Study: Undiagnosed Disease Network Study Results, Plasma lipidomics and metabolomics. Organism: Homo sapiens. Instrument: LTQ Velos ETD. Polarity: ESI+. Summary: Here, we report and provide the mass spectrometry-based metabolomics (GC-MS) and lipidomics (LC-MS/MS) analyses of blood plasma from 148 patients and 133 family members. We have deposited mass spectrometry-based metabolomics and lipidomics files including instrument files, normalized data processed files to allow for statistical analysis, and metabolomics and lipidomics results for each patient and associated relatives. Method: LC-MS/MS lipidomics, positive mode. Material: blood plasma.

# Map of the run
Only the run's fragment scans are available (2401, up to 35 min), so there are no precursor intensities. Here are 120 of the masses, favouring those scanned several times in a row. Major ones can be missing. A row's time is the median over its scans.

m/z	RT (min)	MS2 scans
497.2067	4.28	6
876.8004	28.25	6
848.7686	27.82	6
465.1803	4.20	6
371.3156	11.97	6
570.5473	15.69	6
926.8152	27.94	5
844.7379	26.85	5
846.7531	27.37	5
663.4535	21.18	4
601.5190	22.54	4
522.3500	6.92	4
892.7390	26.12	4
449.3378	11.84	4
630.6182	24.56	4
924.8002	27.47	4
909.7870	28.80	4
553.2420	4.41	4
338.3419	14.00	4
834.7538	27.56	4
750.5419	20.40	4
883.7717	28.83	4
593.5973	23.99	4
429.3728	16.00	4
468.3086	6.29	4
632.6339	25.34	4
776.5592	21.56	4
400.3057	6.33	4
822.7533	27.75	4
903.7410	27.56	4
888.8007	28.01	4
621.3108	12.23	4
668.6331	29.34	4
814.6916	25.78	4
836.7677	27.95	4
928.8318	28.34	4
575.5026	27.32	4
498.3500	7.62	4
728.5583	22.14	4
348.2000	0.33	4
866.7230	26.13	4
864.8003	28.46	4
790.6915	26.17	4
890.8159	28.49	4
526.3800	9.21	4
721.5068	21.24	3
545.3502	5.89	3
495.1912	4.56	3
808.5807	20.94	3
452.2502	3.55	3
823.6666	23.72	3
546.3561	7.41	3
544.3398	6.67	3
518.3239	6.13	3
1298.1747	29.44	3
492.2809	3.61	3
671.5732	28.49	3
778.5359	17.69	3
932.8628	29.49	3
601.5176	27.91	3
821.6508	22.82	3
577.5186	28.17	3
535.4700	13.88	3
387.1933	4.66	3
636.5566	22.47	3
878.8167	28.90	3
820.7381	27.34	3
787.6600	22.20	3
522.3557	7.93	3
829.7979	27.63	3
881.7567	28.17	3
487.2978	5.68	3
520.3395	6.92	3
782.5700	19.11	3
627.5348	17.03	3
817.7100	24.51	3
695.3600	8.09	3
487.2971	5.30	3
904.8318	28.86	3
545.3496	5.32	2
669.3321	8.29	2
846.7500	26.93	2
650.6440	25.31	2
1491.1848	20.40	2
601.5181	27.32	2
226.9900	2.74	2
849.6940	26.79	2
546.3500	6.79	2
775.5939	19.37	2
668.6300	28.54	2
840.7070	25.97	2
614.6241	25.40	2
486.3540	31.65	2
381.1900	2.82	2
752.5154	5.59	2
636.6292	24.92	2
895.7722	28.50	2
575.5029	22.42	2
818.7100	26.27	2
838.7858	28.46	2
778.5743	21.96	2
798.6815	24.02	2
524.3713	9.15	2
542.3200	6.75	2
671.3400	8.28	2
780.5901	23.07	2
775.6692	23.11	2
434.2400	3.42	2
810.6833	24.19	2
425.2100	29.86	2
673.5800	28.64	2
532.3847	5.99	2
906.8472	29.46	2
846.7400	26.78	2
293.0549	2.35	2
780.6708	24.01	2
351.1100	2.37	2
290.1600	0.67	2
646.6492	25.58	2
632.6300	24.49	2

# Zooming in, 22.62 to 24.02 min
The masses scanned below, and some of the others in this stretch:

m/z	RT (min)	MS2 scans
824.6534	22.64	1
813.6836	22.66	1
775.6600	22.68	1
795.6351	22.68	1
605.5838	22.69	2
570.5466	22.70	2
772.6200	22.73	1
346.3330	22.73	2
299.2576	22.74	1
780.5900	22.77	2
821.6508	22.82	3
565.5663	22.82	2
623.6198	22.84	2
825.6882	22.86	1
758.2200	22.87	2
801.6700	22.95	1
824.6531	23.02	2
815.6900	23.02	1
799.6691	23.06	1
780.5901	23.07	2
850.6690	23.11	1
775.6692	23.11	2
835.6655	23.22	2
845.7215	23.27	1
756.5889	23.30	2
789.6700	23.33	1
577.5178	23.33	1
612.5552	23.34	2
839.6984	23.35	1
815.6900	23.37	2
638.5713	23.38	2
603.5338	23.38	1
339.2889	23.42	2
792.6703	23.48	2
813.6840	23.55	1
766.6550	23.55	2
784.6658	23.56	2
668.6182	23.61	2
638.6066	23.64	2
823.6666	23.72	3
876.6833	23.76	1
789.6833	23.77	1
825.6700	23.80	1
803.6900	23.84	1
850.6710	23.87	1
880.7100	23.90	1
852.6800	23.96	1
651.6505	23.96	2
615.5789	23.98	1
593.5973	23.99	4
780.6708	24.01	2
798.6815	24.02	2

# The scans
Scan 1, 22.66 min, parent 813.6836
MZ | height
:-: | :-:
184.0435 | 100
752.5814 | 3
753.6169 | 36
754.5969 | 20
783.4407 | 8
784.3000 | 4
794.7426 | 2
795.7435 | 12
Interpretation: Ion C47H94N2O6P+, likely [M+H]+ of C47H93N2O6P; structure open.
Peak assignments:
- 753.6169 = C45H86O6P+ (C2H8N2 lost)

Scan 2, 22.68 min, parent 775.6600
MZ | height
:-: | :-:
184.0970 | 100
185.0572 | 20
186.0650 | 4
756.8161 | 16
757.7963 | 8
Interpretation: Tentatively the lipid PE-Cer 42:1;O2 (C44H89N2O6P, [M+H]+). What was isolated is the M+2 isotope of that ion.

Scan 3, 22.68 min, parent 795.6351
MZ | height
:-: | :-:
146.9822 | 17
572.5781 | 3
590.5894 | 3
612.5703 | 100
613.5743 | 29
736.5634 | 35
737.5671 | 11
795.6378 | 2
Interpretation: Ion C44H89N2NaO6P+, likely [M+Na]+ of C44H89N2O6P; structure open. Class: Sphingolipids.
Peak assignments:
- 795.6378 = precursor
- 736.5634 = C41H80NNaO6P+ (C3H9N lost)
- 146.9822 = C2H5NaO4P+

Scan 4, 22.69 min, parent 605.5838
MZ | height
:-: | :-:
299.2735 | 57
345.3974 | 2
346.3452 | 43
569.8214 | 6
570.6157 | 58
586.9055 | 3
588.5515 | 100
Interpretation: Reads as inorganic or metal-containing ion. A better scan would help confirm this.

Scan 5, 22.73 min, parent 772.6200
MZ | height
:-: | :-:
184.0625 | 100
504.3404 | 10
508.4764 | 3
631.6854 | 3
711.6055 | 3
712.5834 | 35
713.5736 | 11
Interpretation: Ion formula probably C44H87NO7P+. Some main peaks are unassigned, so the spectrum may be mixed.

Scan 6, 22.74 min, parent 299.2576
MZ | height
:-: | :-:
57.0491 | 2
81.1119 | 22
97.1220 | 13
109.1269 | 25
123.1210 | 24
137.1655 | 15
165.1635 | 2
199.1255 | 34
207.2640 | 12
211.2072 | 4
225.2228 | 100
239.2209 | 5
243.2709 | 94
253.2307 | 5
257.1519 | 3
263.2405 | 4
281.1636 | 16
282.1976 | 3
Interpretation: Ion formula probably C18H35O3+. A better scan would help confirm this.

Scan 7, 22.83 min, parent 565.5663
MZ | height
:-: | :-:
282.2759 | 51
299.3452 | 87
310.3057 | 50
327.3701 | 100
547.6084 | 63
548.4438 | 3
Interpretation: The ion is C36H73N2O2+. A better scan would help confirm this. Some main peaks are unassigned, so the spectrum may be mixed.

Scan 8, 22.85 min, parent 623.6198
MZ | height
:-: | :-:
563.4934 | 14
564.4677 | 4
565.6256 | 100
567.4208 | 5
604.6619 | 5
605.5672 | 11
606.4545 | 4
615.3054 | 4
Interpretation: Reads as inorganic or metal-containing ion. A better scan would help confirm this.

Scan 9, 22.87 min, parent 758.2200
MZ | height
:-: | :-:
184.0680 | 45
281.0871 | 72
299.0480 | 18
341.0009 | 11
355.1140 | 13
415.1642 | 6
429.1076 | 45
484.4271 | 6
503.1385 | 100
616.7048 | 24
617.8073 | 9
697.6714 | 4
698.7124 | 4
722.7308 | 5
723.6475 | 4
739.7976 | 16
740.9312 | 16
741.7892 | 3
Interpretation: Reads as siloxane background ion. A better scan would help confirm this.

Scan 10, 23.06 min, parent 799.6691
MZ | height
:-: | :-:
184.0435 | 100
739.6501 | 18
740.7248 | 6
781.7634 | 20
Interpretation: Ion C46H92N2O6P+, likely [M+H]+ of C46H91N2O6P; structure open. A better scan would help confirm this.
Peak assignments:
- 739.6501 = C44H88N2O4P+ (C2H4O2 lost)

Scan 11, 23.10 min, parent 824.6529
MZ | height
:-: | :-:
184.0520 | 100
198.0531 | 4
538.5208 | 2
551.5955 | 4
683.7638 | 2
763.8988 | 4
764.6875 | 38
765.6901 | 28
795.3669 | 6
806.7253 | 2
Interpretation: Likely the lipid PC O-40:4 (C48H90NO7P, [M+H]+). A better scan would help confirm this.
Peak assignments:
- 198.0531 = C5H13NO5P+

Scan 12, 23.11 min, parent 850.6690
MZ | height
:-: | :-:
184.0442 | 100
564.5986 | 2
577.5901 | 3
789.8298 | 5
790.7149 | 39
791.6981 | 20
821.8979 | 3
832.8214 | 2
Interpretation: Ion formula probably C50H93NO7P+. Class: Glycerophospholipids. A better scan would help confirm this.

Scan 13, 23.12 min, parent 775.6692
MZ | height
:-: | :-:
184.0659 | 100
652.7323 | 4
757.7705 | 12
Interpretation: Ion formula probably C44H92N2O6P+. A better scan would help confirm this.

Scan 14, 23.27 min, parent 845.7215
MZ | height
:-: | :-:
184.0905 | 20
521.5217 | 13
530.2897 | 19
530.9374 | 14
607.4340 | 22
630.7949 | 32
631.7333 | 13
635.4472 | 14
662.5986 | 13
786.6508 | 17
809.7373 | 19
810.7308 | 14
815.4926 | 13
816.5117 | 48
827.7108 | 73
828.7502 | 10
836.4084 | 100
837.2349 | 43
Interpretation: Losses from the precursor: H2O to 827.7108, C3H9N to 786.6508. No formula scored well. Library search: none.

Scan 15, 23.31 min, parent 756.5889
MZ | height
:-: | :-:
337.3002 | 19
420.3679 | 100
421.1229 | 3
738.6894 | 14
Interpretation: Ion formula probably C43H83NO7P+.

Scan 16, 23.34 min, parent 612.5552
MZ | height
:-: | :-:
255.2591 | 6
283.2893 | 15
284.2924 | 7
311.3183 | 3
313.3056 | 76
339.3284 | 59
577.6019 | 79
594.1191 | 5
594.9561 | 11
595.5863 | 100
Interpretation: Ion formula probably C37H74NO5+. A better scan would help confirm this.

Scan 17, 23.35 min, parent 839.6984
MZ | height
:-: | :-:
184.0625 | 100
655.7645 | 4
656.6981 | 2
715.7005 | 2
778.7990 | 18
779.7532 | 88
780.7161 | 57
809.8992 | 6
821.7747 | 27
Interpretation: Ion formula probably C49H96N2O6P+. A better scan would help confirm this.

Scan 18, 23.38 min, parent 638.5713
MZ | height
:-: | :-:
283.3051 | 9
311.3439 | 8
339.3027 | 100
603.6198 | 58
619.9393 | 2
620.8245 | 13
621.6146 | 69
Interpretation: Ion formula probably C39H76NO5+. Some main peaks are unassigned, so the spectrum may be mixed.

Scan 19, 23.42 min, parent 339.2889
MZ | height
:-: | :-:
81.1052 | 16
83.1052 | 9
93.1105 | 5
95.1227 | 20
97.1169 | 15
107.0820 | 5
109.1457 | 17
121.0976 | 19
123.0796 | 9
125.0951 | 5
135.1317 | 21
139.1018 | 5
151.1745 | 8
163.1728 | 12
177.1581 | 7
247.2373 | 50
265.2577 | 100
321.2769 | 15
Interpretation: Ion C21H39O3+, likely [M+H]+ of C21H38O3; structure open.

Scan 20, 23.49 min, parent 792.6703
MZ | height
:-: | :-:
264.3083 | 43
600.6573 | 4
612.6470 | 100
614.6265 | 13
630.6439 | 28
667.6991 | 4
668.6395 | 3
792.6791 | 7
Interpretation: Likely the lipid HexCer 42:2;O2 (C48H91NO8, [M+H-H2O]+). A better scan would help confirm this.
Peak assignments:
- 792.6791 = precursor
- 614.6265 = C42H80NO+ (C6H10O6 lost)
- 612.6470 = C43H82N+ (C5H8O7 lost)

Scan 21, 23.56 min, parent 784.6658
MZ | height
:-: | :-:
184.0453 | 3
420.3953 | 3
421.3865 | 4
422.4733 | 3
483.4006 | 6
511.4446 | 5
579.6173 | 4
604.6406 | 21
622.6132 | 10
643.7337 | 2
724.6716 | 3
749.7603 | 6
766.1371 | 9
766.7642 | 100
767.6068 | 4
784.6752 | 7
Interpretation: The ion is C46H90NO8+. A better scan would help confirm this. Some main peaks are unassigned, so the spectrum may be mixed.

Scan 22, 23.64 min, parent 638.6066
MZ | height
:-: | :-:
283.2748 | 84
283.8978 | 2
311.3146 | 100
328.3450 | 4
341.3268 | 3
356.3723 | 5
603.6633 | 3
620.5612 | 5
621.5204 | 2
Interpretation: Ion formula probably C40H80NO4+. A better scan would help confirm this. Some main peaks are unassigned, so the spectrum may be mixed.

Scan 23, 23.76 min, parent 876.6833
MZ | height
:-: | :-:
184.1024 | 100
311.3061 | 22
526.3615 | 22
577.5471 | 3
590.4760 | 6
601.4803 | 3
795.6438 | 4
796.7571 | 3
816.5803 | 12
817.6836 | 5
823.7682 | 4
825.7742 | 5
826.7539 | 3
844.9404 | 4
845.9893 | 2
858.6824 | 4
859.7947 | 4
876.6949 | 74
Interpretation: Ion formula probably C52H95NO7P+. A better scan would help confirm this.

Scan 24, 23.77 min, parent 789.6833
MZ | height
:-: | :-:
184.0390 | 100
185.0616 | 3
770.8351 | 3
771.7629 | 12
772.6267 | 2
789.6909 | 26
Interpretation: Ion formula probably C45H94N2O6P+.

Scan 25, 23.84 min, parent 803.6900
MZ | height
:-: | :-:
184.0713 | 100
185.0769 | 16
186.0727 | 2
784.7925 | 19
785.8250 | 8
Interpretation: Ion formula probably C46H94N2O6P+. What was isolated is the M+2 isotope of that ion.

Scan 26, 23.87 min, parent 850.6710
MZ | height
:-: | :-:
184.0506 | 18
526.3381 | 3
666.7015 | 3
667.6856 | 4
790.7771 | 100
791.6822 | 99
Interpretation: Ion formula probably C50H93NO7P+. A better scan would help confirm this.

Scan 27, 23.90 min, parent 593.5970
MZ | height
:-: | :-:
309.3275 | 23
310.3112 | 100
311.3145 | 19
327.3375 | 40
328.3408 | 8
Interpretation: Likely CCCCCCCCCCCCCCCCCC(=O)NCCNC(=O)CCCCCCCCCCCCCCCCC or a close isomer (C38H76N2O2, [M+H]+). Class: Fatty Acyls.
Peak assignments:
- 327.3375 = C20H43N2O+
- 310.3112 = C20H40NO+
- 309.3275 = C20H41N2+

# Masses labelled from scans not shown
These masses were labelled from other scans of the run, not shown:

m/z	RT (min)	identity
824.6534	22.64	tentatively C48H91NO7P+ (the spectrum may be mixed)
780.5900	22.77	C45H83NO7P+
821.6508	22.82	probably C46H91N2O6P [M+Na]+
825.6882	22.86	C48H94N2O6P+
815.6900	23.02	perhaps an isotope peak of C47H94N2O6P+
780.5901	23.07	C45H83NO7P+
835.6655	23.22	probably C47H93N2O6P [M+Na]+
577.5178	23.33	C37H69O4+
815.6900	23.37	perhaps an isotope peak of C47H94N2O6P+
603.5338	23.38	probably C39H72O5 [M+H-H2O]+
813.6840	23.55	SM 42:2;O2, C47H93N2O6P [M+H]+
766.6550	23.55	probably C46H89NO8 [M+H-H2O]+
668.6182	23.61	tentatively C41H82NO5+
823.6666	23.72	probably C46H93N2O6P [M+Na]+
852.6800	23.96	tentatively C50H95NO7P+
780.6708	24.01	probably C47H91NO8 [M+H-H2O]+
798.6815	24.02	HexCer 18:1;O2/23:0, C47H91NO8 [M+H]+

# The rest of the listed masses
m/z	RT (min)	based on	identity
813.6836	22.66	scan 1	probably C47H93N2O6P [M+H]+
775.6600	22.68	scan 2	perhaps an isotope peak of C44H90N2O6P+
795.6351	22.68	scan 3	probably C44H89N2O6P [M+Na]+
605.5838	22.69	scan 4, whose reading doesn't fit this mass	unknown
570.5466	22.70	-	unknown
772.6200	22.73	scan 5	tentatively C44H87NO7P+ (the spectrum may be mixed)
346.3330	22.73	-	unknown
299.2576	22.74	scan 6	tentatively C18H35O3+
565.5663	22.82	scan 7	probably C36H73N2O2+ (the spectrum may be mixed)
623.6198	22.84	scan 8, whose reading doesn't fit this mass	unknown
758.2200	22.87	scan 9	probably a siloxane background ion
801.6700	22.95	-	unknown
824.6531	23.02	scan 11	likely PC O-40:4, C48H90NO7P [M+H]+
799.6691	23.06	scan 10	probably C46H91N2O6P [M+H]+
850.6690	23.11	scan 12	tentatively C50H93NO7P+
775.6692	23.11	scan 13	tentatively C44H92N2O6P+
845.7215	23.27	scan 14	unknown
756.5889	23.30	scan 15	tentatively C43H83NO7P+
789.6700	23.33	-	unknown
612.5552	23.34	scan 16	tentatively C37H74NO5+
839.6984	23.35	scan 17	tentatively C49H96N2O6P+
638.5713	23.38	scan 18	tentatively C39H76NO5+ (the spectrum may be mixed)
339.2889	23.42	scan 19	probably C21H38O3 [M+H]+
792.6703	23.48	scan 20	likely HexCer 42:2;O2, C48H91NO8 [M+H-H2O]+
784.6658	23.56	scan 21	probably C46H90NO8+ (the spectrum may be mixed)
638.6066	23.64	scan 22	tentatively C40H80NO4+ (the spectrum may be mixed)
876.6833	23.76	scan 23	tentatively C52H95NO7P+
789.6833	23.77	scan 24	tentatively C45H94N2O6P+
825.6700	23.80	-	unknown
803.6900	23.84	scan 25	perhaps an isotope peak of C46H94N2O6P+
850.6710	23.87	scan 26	tentatively C50H93NO7P+
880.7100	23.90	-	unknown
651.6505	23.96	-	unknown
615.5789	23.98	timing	probably [M+Na]+ of the molecule that gives 593.5973 (C38H76N2O2), usually a lab contaminant
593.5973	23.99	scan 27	likely CCCCCCCCCCCCCCCCCC(=O)NCCNC(=O)CCCCCCCCCCCCCCCCC or an isomer, C38H76N2O2 [M+H]+, usually a lab contaminant

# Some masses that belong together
- At 23.99 min, 2 masses probably come from one molecule, likely CCCCCCCCCCCCCCCCCC(=O)NCCNC(=O)CCCCCCCCCCCCCCCCC or an isomer (C38H76N2O2), usually a lab contaminant: 593.5973 [M+H]+ and 615.5789 [M+Na]+.